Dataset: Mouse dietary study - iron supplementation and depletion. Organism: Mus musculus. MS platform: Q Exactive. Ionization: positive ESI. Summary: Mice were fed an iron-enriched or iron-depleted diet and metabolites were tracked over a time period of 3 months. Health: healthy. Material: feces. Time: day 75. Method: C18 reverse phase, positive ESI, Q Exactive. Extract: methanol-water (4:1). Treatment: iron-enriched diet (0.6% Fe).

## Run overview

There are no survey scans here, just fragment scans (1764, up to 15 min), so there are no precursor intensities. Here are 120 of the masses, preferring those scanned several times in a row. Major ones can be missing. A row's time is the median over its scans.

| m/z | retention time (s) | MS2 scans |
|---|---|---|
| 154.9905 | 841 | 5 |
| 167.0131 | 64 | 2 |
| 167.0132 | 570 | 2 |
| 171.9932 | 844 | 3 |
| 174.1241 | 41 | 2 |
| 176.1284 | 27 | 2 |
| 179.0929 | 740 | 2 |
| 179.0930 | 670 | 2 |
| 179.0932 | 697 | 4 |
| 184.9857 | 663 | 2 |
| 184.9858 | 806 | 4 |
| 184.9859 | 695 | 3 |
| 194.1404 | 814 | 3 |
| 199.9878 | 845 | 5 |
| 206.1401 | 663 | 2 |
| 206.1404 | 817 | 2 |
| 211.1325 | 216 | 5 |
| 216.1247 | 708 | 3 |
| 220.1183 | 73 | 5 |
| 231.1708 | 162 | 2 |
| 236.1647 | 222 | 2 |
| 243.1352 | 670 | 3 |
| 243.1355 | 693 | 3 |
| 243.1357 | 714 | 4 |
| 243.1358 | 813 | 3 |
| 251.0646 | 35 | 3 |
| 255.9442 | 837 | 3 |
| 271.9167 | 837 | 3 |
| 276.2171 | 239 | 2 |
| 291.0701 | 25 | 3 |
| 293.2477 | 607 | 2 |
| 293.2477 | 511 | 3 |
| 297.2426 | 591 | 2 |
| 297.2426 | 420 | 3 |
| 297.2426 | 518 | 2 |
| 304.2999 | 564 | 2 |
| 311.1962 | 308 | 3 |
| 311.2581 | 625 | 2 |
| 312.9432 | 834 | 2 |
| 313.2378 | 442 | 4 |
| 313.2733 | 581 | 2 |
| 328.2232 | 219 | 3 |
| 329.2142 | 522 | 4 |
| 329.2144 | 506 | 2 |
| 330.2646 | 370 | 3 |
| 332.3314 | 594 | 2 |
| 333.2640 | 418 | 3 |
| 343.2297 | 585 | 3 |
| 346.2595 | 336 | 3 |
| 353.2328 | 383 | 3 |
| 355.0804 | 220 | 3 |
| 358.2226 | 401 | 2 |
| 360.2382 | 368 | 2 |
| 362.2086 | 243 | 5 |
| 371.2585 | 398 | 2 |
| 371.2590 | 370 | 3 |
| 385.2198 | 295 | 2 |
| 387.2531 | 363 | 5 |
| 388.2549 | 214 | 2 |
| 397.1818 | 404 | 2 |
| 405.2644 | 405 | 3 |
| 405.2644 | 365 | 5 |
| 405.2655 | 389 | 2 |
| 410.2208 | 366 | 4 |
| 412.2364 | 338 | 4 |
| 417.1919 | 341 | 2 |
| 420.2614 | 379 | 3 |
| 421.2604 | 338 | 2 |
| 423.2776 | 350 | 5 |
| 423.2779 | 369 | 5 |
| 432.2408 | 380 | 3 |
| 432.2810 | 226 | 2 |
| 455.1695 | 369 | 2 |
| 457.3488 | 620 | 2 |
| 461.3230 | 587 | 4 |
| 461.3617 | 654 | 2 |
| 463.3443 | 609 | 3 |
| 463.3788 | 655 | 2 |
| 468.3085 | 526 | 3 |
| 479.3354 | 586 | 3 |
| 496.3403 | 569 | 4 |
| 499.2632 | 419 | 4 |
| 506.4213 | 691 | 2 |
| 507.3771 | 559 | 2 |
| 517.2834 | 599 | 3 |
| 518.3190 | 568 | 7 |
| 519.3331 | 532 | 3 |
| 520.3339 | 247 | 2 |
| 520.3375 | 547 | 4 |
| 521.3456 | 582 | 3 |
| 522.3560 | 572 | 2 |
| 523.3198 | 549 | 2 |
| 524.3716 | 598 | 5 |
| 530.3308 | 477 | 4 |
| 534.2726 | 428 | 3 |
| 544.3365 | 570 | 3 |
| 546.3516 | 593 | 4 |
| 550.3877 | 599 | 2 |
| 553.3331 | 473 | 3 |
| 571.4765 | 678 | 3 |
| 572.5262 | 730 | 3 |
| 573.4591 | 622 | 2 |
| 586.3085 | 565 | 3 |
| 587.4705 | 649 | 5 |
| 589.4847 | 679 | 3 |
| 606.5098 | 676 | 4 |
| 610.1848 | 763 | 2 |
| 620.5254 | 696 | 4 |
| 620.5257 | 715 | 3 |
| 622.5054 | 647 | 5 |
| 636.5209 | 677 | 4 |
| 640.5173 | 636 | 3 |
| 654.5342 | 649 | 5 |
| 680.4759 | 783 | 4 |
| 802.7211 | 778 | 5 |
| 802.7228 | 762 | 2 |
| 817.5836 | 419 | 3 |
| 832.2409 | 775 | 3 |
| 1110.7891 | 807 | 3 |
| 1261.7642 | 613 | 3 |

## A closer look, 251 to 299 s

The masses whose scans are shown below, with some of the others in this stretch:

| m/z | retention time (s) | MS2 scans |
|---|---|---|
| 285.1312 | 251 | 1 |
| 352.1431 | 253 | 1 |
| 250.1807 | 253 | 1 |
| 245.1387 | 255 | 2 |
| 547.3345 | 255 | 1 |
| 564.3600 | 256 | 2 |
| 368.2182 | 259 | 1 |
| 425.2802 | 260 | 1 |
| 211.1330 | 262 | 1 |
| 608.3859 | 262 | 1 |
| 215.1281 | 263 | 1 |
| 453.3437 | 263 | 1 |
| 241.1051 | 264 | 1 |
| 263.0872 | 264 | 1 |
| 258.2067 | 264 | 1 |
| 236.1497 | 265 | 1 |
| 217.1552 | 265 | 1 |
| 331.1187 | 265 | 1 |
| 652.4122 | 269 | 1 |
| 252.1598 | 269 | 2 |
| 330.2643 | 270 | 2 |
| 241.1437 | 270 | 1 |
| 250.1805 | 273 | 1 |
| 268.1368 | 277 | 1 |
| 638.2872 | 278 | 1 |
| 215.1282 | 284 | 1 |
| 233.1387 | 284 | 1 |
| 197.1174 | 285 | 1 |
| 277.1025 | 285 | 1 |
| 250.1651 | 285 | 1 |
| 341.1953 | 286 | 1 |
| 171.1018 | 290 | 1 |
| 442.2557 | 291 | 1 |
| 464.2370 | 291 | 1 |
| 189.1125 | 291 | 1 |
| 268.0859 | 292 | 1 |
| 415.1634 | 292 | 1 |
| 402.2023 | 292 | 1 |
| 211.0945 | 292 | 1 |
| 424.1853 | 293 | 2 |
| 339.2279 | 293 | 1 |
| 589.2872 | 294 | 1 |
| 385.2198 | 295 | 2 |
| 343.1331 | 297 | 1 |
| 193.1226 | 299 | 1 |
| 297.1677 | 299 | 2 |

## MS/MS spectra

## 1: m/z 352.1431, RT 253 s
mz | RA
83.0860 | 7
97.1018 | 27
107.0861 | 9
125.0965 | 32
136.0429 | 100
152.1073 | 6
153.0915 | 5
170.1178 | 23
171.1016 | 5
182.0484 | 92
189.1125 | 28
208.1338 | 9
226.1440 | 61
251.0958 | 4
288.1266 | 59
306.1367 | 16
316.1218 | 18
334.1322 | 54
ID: Ion C14H26NO7S+, likely [M+H]+ of C14H25NO7S; structure open. Class: Carboxylic acids and derivatives.
Structure candidates for C14H25NO7S [M+H]+, most likely first:
CS(=O)(=O)CCC(NC(=O)CCCCCCCC(=O)O)C(=O)O (in silico) 0.22
not listed 0.78
Peaks:
m/z 334.1322 C14H24NO6S+
m/z 316.1218 C14H22NO5S+
m/z 288.1266 C13H22NO4S+
m/z 251.0958 C10H19O5S+
m/z 226.1440 C12H20NO3+
m/z 208.1338 C12H18NO2+
m/z 189.1125 C9H17O4+
m/z 182.0484 C5H12NO4S+
m/z 171.1016 C9H15O3+
m/z 170.1178 C9H16NO2+
m/z 153.0915 C9H13O2+
m/z 152.1073 C9H14NO+
m/z 136.0429 C4H10NO2S+
m/z 125.0965 C8H13O+
m/z 107.0861 C8H11+
m/z 97.1018 C7H13+
m/z 83.0860 C6H11+

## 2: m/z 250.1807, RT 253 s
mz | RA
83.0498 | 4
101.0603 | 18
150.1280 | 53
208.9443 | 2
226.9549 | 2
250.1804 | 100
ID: Ion formula C15H24NO2+; adduct and structure open.
Peaks:
m/z 250.1804 C15H24NO2+ (precursor)
m/z 150.1280 C10H16N+
m/z 101.0603 C5H9O2+
m/z 83.0498 C5H7O+

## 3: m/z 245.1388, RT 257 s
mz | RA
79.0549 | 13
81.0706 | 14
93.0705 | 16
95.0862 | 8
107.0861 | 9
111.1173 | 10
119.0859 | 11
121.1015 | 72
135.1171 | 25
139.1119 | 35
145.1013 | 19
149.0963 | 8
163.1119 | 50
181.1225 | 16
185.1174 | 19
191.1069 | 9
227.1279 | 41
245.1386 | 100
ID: Ion C12H21O5+, likely [M+H]+ of C12H20O5; structure open.
Structure candidates for C12H20O5 [M+H]+, most likely first:
Pandangolide 1a, CC1CCCCCC(O)C(=O)C(O)CC(=O)O1 0.09
6-[5-(carboxymethyl)oxolan-2-yl]hexanoic acid, O=C(O)CCCCCC1CCC(CC(=O)O)O1 0.05
O=C(O)CCCCCCCC1OC(=O)CC1O 0.03
not listed 0.83
Peaks:
m/z 245.1386 C12H21O5+ (precursor)
m/z 227.1279 C12H19O4+
m/z 191.1069 C12H15O2+
m/z 185.1174 C10H17O3+
m/z 181.1225 C11H17O2+
m/z 163.1119 C11H15O+
m/z 149.0963 C10H13O+
m/z 145.1013 C11H13+
m/z 139.1119 C9H15O+
m/z 135.1171 C10H15+
m/z 121.1015 C9H13+
m/z 119.0859 C9H11+
m/z 111.1173 C8H15+
m/z 107.0861 C8H11+
m/z 95.0862 C7H11+
m/z 93.0705 C7H9+
m/z 81.0706 C6H9+
m/z 79.0549 C6H7+

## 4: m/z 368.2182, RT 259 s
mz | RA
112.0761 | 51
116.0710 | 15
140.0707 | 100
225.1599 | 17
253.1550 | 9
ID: Ion C18H30N3O5+, likely [M+H]+ of C18H29N3O5; structure open.
Structure candidates for C18H29N3O5 [M+H]+, most likely first:
CCC(C)C(NC(=O)C1CCCN1C(C)=O)C(=O)N1CCCC1C(=O)O (in silico) 0.16
CC(=O)N1CCCC1C(=O)NC(CC(C)C)C(=O)N1CCCC1C(=O)O (in silico) 0.09
not listed 0.75
Peaks:
m/z 253.1550 C13H21N2O3+
m/z 225.1599 C12H21N2O2+
m/z 140.0707 C7H10NO2+
m/z 116.0710 C5H10NO2+
m/z 112.0761 C6H10NO+

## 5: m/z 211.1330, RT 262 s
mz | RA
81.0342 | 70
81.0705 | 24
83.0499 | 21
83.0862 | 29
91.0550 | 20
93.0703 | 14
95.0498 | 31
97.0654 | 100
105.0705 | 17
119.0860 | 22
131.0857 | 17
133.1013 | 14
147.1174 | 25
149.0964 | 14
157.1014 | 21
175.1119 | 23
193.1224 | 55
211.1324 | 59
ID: Ion formula C12H19O3+; adduct and structure open.
Structure candidates for C12H18O3 [M+H]+, most likely first:
2-furan-octanoic acid, O=C(O)CCCCCCCc1ccco1 0.29
not listed 0.71
Peaks:
m/z 211.1324 C12H19O3+ (precursor)
m/z 193.1224 C12H17O2+
m/z 175.1119 C12H15O+
m/z 157.1014 C12H13+
m/z 149.0964 C10H13O+
m/z 147.1174 C11H15+
m/z 133.1013 C10H13+
m/z 131.0857 C10H11+
m/z 119.0860 C9H11+
m/z 105.0705 C8H9+
m/z 97.0654 C6H9O+
m/z 95.0498 C6H7O+
m/z 93.0703 C7H9+
m/z 91.0550 C7H7+
m/z 83.0862 C6H11+
m/z 83.0499 C5H7O+
m/z 81.0705 C6H9+
m/z 81.0342 C5H5O+

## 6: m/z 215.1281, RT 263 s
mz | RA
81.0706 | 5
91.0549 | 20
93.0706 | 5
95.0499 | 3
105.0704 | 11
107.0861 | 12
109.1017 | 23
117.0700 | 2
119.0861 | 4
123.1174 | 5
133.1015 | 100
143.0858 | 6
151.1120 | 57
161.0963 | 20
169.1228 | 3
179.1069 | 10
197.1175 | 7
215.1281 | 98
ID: C11H18O4, [M+H]+: 2-Undecenedioic acid or an isomer (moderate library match). C(CC=CC(=O)O)CCCCCC(=O)O.
Peaks:
m/z 215.1281 C11H19O4+ (precursor)
m/z 151.1120 C10H15O+
m/z 133.1015 C10H13+
m/z 123.1174 C9H15+
m/z 109.1017 C8H13+
m/z 107.0861 C8H11+
m/z 105.0704 C8H9+
m/z 95.0499 C6H7O+
m/z 93.0706 C7H9+
m/z 91.0549 C7H7+
m/z 81.0706 C6H9+

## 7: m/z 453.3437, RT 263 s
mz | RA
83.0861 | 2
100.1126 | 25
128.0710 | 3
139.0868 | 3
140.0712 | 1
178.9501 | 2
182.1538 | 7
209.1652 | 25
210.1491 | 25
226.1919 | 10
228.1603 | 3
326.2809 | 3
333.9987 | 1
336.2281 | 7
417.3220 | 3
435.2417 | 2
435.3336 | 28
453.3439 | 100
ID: Ion formula C24H45N4O4+; adduct and structure open. Class: Lactams.
Peaks:
m/z 453.3439 C24H45N4O4+ (precursor)
m/z 435.3336 C24H43N4O3+
m/z 336.2281 C18H30N3O3+
m/z 326.2809 C18H36N3O2+
m/z 228.1603 C12H22NO3+
m/z 226.1919 C12H24N3O+
m/z 210.1491 C12H20NO2+
m/z 209.1652 C12H21N2O+
m/z 182.1538 C11H20NO+
m/z 140.0712 C7H10NO2+
m/z 139.0868 C7H11N2O+
m/z 128.0710 C6H10NO2+
m/z 100.1126 C6H14N+
m/z 83.0861 C6H11+

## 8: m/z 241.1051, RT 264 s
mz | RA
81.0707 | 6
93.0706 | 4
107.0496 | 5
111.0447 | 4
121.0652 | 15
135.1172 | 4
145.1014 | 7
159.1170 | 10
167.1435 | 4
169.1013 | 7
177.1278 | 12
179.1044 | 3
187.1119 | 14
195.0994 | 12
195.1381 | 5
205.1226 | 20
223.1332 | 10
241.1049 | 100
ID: Ion formula C10H18NaO5+; adduct and structure open. This ion alone may not settle the call.

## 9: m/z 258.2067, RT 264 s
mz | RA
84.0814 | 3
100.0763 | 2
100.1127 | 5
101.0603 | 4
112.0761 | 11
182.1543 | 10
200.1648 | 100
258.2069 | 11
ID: Ion C14H28NO3+, likely [M+H]+ of C14H27NO3; structure open.
Peaks:
m/z 258.2069 C14H28NO3+ (precursor)
m/z 200.1648 C11H22NO2+
m/z 182.1543 C11H20NO+
m/z 112.0761 C6H10NO+
m/z 100.1127 C6H14N+

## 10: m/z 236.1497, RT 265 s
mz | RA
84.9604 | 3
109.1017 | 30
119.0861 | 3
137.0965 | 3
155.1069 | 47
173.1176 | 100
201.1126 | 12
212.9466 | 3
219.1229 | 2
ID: Ion formula C10H22NO5+; adduct and structure open.
Peaks:
m/z 201.1126 C10H17O4+
m/z 173.1176 C9H17O3+
m/z 155.1069 C9H15O2+
m/z 109.1017 C8H13+

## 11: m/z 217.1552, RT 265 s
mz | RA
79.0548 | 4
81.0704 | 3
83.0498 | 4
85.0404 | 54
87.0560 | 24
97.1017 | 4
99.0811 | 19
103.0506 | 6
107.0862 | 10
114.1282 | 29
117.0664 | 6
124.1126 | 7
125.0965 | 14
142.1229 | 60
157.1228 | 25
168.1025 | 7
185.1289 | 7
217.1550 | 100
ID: Level 3: related to the [M+NH4]+ ion of prima-1, O=C1C2CCN(CC2)C1(CO)CO, with +CH2 (+14.0157 Da). Formula C10H17NO3, [M+NH4]+. The link is tentative.
Peaks:
m/z 217.1550 C10H21N2O3+ (precursor)
m/z 185.1289 C9H17N2O2+
m/z 168.1025 C9H14NO2+
m/z 157.1228 C9H17O2+
m/z 142.1229 C8H16NO+
m/z 125.0965 C8H13O+
m/z 124.1126 C8H14N+
m/z 114.1282 C7H16N+
m/z 107.0862 C8H11+
m/z 103.0506 C3H7N2O2+
m/z 99.0811 C6H11O+
m/z 97.1017 C7H13+
m/z 87.0560 C3H7N2O+
m/z 85.0404 C3H5N2O+
m/z 83.0498 C5H7O+
m/z 81.0704 C6H9+
m/z 79.0548 C6H7+

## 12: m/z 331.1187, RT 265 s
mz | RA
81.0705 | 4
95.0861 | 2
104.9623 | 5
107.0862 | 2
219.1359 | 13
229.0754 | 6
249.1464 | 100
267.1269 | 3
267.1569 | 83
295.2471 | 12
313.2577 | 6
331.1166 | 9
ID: Tentative formulas, best first: C13H24NaO6S+, score 0.26.

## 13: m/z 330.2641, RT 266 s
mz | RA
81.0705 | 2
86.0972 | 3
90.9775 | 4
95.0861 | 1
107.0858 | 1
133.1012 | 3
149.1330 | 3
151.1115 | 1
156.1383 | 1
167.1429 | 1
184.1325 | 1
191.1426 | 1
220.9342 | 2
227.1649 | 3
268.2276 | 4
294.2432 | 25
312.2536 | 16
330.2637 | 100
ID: Ion C18H36NO4+, likely [M+H]+ of C18H35NO4; structure open.
Peaks:
m/z 330.2637 C18H36NO4+ (precursor)
m/z 312.2536 C18H34NO3+
m/z 294.2432 C18H32NO2+
m/z 268.2276 C16H30NO2+
m/z 227.1649 C13H23O3+
m/z 167.1429 C11H19O+
m/z 156.1383 C9H18NO+
m/z 151.1115 C10H15O+
m/z 149.1330 C11H17+
m/z 133.1012 C10H13+
m/z 107.0858 C8H11+
m/z 86.0972 C5H12N+
m/z 81.0705 C6H9+

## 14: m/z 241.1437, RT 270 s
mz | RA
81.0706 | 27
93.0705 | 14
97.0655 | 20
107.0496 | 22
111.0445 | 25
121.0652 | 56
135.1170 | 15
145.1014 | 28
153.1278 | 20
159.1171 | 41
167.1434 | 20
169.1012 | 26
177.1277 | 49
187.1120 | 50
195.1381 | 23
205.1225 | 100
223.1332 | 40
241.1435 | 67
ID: Ion C13H21O4+, likely [M+H]+ of C13H20O4; structure open.
Peaks:
m/z 241.1435 C13H21O4+ (precursor)
m/z 223.1332 C13H19O3+
m/z 205.1225 C13H17O2+
m/z 195.1381 C12H19O2+
m/z 187.1120 C13H15O+
m/z 177.1277 C12H17O+
m/z 169.1012 C13H13+
m/z 167.1434 C11H19O+
m/z 159.1171 C12H15+
m/z 153.1278 C10H17O+
m/z 145.1014 C11H13+
m/z 135.1170 C10H15+
m/z 121.0652 C8H9O+
m/z 111.0445 C6H7O2+
m/z 107.0496 C7H7O+
m/z 97.0655 C6H9O+
m/z 93.0705 C7H9+
m/z 81.0706 C6H9+

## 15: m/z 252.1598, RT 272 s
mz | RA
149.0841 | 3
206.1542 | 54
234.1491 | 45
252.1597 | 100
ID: Ion C14H22NO3+, likely [M+H]+ of C14H21NO3; structure open.
Structure candidates for C14H21NO3 [M+H]+, most likely first:
CC(C)CC(NCCc1ccc(O)cc1)C(=O)O 0.10
8-(5-hydroxy-6-methyl-2-pyridinyl)octanoic acid, Cc1nc(CCCCCCCC(=O)O)ccc1O 0.06
2-[(2-hydroxy-2-phenylethyl)amino]-4-methylpentanoic acid, CC(C)CC(NCC(O)c1ccccc1)C(=O)O 0.05
not listed 0.79
Peaks:
m/z 252.1597 C14H22NO3+ (precursor)
m/z 234.1491 C14H20NO2+
m/z 206.1542 C13H20NO+

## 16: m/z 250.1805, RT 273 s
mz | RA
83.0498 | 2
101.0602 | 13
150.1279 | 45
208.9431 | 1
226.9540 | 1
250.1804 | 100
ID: Ion formula C15H24NO2+; adduct and structure open.
Peaks:
m/z 250.1804 C15H24NO2+ (precursor)
m/z 150.1279 C10H16N+
m/z 101.0602 C5H9O2+
m/z 83.0498 C5H7O+

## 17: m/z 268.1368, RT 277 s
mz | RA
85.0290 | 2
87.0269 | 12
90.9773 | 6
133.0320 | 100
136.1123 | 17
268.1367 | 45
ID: Ion C14H22NO2S+, likely [M+H]+ of C14H21NO2S; structure open.
Structure candidates for C14H21NO2S [M+H]+, most likely first:
4-methylsulfanyl-2-(3-phenylpropylamino)butanoic acid, CSCCC(NCCCc1ccccc1)C(=O)O 0.35
not listed 0.65
Peaks:
m/z 268.1367 C14H22NO2S+ (precursor)
m/z 136.1123 C9H14N+
m/z 133.0320 C5H9O2S+
m/z 87.0269 C4H7S+

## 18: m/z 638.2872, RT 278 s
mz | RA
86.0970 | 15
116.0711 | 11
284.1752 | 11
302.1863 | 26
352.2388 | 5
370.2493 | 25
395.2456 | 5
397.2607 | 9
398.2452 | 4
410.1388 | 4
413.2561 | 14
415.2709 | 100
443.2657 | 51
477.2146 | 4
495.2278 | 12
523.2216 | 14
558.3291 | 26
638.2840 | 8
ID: Tentative formulas, best first: C37H40N3O7+, score 0.09. Low-mass fragments fit 116.0711 C5H10NO2+, 86.0970 C5H12N+.

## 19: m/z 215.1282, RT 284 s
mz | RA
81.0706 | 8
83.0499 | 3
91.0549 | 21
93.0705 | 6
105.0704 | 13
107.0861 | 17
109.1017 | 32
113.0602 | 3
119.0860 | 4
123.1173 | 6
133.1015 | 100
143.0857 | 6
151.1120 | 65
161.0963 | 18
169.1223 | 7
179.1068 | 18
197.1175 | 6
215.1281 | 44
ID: Tentative: 2-Undecenedioic acid (C11H18O4, [M+H]+), O=C(O)C=CCCCCCCCC(=O)O, or a close isomer. In shorthand, FA 11:2;O2.
Peaks:
m/z 215.1281 C11H19O4+ (precursor)
m/z 151.1120 C10H15O+
m/z 133.1015 C10H13+
m/z 123.1173 C9H15+
m/z 113.0602 C6H9O2+
m/z 109.1017 C8H13+
m/z 107.0861 C8H11+
m/z 105.0704 C8H9+
m/z 93.0705 C7H9+
m/z 91.0549 C7H7+
m/z 83.0499 C5H7O+
m/z 81.0706 C6H9+

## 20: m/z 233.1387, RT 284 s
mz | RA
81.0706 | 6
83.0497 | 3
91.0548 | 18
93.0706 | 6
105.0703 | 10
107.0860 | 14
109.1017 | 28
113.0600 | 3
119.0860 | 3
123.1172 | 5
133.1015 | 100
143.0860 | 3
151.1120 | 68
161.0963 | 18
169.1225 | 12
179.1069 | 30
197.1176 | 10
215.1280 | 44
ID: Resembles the [M+H]+ spectrum of Hydroxysebacic acid (O=C(O)CCCCCCC(O)CC(=O)O, m/z 219.1227); the precursor differs by +CH2. Likely C11H20O5, observed as [M+H]+. Likely change: one more CH2 (methylated form or homolog). The formula is firmer than the structure.
Peaks:
m/z 215.1280 C11H19O4+
m/z 197.1176 C11H17O3+
m/z 179.1069 C11H15O2+
m/z 169.1225 C10H17O2+
m/z 161.0963 C11H13O+
m/z 151.1120 C10H15O+
m/z 133.1015 C10H13+
m/z 123.1172 C9H15+
m/z 119.0860 C9H11+
m/z 113.0600 C6H9O2+
m/z 109.1017 C8H13+
m/z 107.0860 C8H11+
m/z 105.0703 C8H9+
m/z 93.0706 C7H9+
m/z 91.0548 C7H7+
m/z 83.0497 C5H7O+
m/z 81.0706 C6H9+

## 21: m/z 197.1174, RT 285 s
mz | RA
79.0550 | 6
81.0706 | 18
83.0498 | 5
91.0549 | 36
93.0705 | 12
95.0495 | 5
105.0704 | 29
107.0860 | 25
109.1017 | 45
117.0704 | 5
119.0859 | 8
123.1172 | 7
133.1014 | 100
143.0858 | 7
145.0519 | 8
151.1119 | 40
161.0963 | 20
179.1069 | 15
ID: Comes out with scan 19, and together they fit one molecule, C11H18O4, as [M+H]+ there and [M+H-H2O]+ here. That would make the ion C11H17O3+.
Peaks:
m/z 179.1069 C11H15O2+
m/z 161.0963 C11H13O+
m/z 151.1119 C10H15O+
m/z 143.0858 C11H11+
m/z 133.1014 C10H13+
m/z 123.1172 C9H15+
m/z 119.0859 C9H11+
m/z 117.0704 C9H9+
m/z 109.1017 C8H13+
m/z 107.0860 C8H11+
m/z 105.0704 C8H9+
m/z 95.0495 C6H7O+
m/z 93.0705 C7H9+
m/z 91.0549 C7H7+
m/z 83.0498 C5H7O+
m/z 81.0706 C6H9+
m/z 79.0550 C6H7+

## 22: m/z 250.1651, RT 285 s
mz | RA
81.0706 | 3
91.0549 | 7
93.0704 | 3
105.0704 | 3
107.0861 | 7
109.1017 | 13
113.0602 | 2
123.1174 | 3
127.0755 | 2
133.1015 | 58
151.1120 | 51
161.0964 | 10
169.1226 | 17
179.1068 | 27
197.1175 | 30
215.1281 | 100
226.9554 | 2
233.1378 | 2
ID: Appears at about the same time as scan 20, and together they fit one molecule, C11H20O5, as [M+H]+ there and [M+NH4]+ here. So this ion is probably C11H24NO5+.
Structure candidates for C11H20O5 [M+NH4]+, most likely first:
3-hydroxyundecanedioic acid, O=C(O)CCCCCCCC(O)CC(=O)O 0.15
not listed 0.85
Peaks:
m/z 215.1281 C11H19O4+
m/z 197.1175 C11H17O3+
m/z 179.1068 C11H15O2+
m/z 169.1226 C10H17O2+
m/z 161.0964 C11H13O+
m/z 151.1120 C10H15O+
m/z 133.1015 C10H13+
m/z 109.1017 C8H13+
m/z 107.0861 C8H11+
m/z 91.0549 C7H7+

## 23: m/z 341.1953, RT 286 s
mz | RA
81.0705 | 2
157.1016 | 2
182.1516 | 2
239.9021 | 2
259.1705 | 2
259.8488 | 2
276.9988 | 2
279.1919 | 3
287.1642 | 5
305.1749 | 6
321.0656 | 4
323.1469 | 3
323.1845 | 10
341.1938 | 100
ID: Neutral losses: H2O to 323.1845, 2 H2O to 305.1749, 3 H2O to 287.1642. Low-mass fragments fit 157.1016 C12H13+, 81.0705 C6H9+.

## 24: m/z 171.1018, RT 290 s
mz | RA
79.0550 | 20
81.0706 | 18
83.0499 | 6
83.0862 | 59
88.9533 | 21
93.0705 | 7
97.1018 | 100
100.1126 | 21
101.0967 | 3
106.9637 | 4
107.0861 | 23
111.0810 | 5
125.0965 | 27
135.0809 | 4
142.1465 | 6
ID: Ion formula C9H15O3+; adduct and structure open.
Peaks:
m/z 125.0965 C8H13O+
m/z 111.0810 C7H11O+
m/z 107.0861 C8H11+
m/z 97.1018 C7H13+
m/z 93.0705 C7H9+
m/z 83.0862 C6H11+
m/z 83.0499 C5H7O+
m/z 81.0706 C6H9+
m/z 79.0550 C6H7+

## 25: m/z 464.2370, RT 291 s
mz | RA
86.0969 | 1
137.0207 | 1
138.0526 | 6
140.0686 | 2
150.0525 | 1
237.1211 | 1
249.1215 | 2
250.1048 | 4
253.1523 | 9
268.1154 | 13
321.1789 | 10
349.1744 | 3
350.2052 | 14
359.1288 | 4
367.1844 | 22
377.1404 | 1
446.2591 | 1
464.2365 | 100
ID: Ion C21H35N3NaO7+, likely [M+Na]+ of C21H35N3O7; structure open. Class: Carboxylic acids and derivatives.
Structure candidates for C21H35N3O7 [M+Na]+, most likely first:
CC(C)CC(NC(=O)CCCC(=O)O)C(=O)NC(C(=O)N1CCCC1C(=O)O)C(C)C (in silico) 0.17
COC(=O)CCC(=O)NC(CC(C)C)C(=O)NC(C(=O)N1CCCC1C(=O)O)C(C)C 0.04
CCC(C)C(NC(=O)CCCC(=O)O)C(=O)NC(C(=O)N1CCCC1C(=O)O)C(C)C (in silico) 0.03
not listed 0.76
Peaks:
m/z 464.2365 C21H35N3NaO7+ (precursor)
m/z 367.1844 C16H28N2NaO6+
m/z 350.2052 C16H29N3NaO4+
m/z 349.1744 C16H26N2NaO5+
m/z 321.1789 C15H26N2NaO4+
m/z 253.1523 C11H22N2NaO3+
m/z 249.1215 C11H18N2NaO3+
m/z 237.1211 C10H18N2NaO3+
m/z 140.0686 C5H11NNaO2+
m/z 138.0526 C5H9NNaO2+
m/z 86.0969 C5H12N+

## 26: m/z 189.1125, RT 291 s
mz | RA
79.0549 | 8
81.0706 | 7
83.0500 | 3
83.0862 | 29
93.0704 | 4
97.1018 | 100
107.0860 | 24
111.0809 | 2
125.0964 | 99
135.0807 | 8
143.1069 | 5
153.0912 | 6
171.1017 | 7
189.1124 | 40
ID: Level 2: Azelaic acid | C9H16O4 | [M+H]+ | O=C(O)CCCCCCCC(=O)O.
Peaks:
m/z 189.1124 C9H17O4+ (precursor)
m/z 171.1017 C9H15O3+
m/z 153.0912 C9H13O2+
m/z 143.1069 C8H15O2+
m/z 135.0807 C9H11O+
m/z 125.0964 C8H13O+
m/z 111.0809 C7H11O+
m/z 107.0860 C8H11+
m/z 97.1018 C7H13+
m/z 93.0704 C7H9+
m/z 83.0862 C6H11+
m/z 83.0500 C5H7O+
m/z 81.0706 C6H9+
m/z 79.0549 C6H7+

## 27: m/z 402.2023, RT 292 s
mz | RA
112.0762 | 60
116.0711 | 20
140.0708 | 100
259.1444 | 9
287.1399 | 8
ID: Ion C21H28N3O5+, likely [M+H]+ of C21H27N3O5; structure open. Class: Polypeptides.
Structure candidates for C21H27N3O5 [M+H]+, most likely first:
CC(=O)N1CCCC1C(=O)NC(Cc1ccccc1)C(=O)N1CCCC1C(=O)O (in silico) 0.20
not listed 0.80
Peaks:
m/z 287.1399 C16H19N2O3+
m/z 259.1444 C15H19N2O2+
m/z 140.0708 C7H10NO2+
m/z 116.0711 C5H10NO2+
m/z 112.0762 C6H10NO+

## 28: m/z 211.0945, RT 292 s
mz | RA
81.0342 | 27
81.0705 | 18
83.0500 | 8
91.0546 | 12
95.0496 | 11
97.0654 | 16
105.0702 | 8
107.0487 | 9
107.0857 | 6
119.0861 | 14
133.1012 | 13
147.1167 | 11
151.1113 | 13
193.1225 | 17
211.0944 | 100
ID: Elutes with scan 26, and the two masses fit one molecule, C9H16O4, as [M+H]+ there and [M+Na]+ here. That would make the ion C9H16NaO4+.
Peaks:
m/z 211.0944 C9H16NaO4+ (precursor)
m/z 119.0861 C9H11+
m/z 107.0857 C8H11+
m/z 107.0487 C7H7O+
m/z 105.0702 C8H9+
m/z 97.0654 C6H9O+
m/z 95.0496 C6H7O+
m/z 91.0546 C7H7+
m/z 83.0500 C5H7O+
m/z 81.0705 C6H9+
m/z 81.0342 C5H5O+

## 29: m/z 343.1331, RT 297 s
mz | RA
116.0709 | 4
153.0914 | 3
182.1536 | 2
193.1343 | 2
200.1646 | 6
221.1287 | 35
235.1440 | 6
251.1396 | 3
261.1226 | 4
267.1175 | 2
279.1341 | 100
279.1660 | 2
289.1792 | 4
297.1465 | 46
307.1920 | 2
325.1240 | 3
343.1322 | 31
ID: Tentative formulas, best first: C15H23N2O5S+, score 0.30.

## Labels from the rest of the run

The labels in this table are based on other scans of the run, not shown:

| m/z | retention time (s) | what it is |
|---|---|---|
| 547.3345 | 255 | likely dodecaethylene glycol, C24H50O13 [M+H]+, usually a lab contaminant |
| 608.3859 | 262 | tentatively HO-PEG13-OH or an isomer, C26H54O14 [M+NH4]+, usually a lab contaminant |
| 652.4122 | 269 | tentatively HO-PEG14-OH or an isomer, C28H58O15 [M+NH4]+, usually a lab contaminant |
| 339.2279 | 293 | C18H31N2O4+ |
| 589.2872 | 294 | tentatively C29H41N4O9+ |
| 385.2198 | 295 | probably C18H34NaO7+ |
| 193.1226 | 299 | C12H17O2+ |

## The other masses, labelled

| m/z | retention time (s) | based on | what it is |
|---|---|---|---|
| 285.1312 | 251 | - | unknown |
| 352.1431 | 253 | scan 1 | probably C14H25NO7S [M+H]+ |
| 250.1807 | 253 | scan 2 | C15H24NO2+ |
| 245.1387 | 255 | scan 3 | probably C12H20O5 [M+H]+ |
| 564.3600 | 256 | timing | probably [M+NH4]+ of the molecule that gives 547.3345 (likely dodecaethylene glycol), usually a lab contaminant |
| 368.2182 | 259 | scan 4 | probably C18H29N3O5 [M+H]+ |
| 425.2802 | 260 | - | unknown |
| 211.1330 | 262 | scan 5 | C12H19O3+ |
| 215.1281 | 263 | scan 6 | tentatively 2-Undecenedioic acid or an isomer, C11H18O4 [M+H]+ |
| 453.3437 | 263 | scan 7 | C24H45N4O4+ |
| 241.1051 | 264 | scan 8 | probably C10H18NaO5+ |
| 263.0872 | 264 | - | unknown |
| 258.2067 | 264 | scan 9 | probably C14H27NO3 [M+H]+ |
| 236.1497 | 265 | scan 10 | C10H22NO5+ |
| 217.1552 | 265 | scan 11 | probably C10H17NO3 [M+NH4]+ |
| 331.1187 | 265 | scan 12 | unknown |
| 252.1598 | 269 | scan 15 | probably C14H21NO3 [M+H]+ |
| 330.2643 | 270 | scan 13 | probably C18H35NO4 [M+H]+ |
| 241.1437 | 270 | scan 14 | probably C13H20O4 [M+H]+ |
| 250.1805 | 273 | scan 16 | C15H24NO2+ |
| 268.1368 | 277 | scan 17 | probably C14H21NO2S [M+H]+ |
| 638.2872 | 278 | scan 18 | unknown |
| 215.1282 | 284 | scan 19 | tentatively 2-Undecenedioic acid or an isomer, C11H18O4 [M+H]+ |
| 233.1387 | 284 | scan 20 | probably C11H20O5 [M+H]+ |
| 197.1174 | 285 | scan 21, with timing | probably [M+H-H2O]+ of the molecule that gives 215.1282 (tentatively 2-Undecenedioic acid or an isomer) |
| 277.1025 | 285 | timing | probably [M+2Na-H]+ of the molecule that gives 233.1387 (C11H20O5) |
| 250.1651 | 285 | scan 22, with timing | probably [M+NH4]+ of the molecule that gives 233.1387 (C11H20O5) |
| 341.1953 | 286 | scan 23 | unknown |
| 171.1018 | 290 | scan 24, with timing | probably [M+H-H2O]+ of the molecule that gives 189.1125 (putatively Azelaic acid) |
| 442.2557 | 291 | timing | probably [M+H]+ of the molecule that gives 464.2370 (C21H35N3O7) |
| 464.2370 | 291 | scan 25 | probably C21H35N3O7 [M+Na]+ |
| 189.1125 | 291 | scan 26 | putatively Azelaic acid, C9H16O4 [M+H]+ |
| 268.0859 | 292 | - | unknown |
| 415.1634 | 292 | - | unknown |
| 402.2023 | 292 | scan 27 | probably C21H27N3O5 [M+H]+ |
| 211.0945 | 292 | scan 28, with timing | probably [M+Na]+ of the molecule that gives 189.1125 (putatively Azelaic acid) |
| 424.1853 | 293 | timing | probably [M+Na]+ of the molecule that gives 402.2023 (C21H27N3O5) |
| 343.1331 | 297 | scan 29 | unknown |
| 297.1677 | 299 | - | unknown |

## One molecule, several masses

- At 255 s, 2 masses probably come from one molecule, likely dodecaethylene glycol (C24H50O13), usually a lab contaminant: 547.3345 [M+H]+ and 564.3600 [M+NH4]+.
- At 284 s, 2 masses probably come from one molecule, tentatively 2-Undecenedioic acid or an isomer (C11H18O4): 215.1282 [M+H]+ and 197.1174 [M+H-H2O]+.
- At 284 s, 3 masses probably come from one molecule, C11H20O5: 233.1387 [M+H]+, 250.1651 [M+NH4]+ and 277.1025 [M+2Na-H]+.
- At 291 s, 2 masses probably come from one molecule, C21H35N3O7: 464.2370 [M+Na]+ and 442.2557 [M+H]+.
- At 291 s, 3 masses probably come from one molecule, putatively Azelaic acid (C9H16O4): 189.1125 [M+H]+, 211.0945 [M+Na]+ and 171.1018 [M+H-H2O]+.
- At 292 s, 2 masses probably come from one molecule, C21H27N3O5: 402.2023 [M+H]+ and 424.1853 [M+Na]+.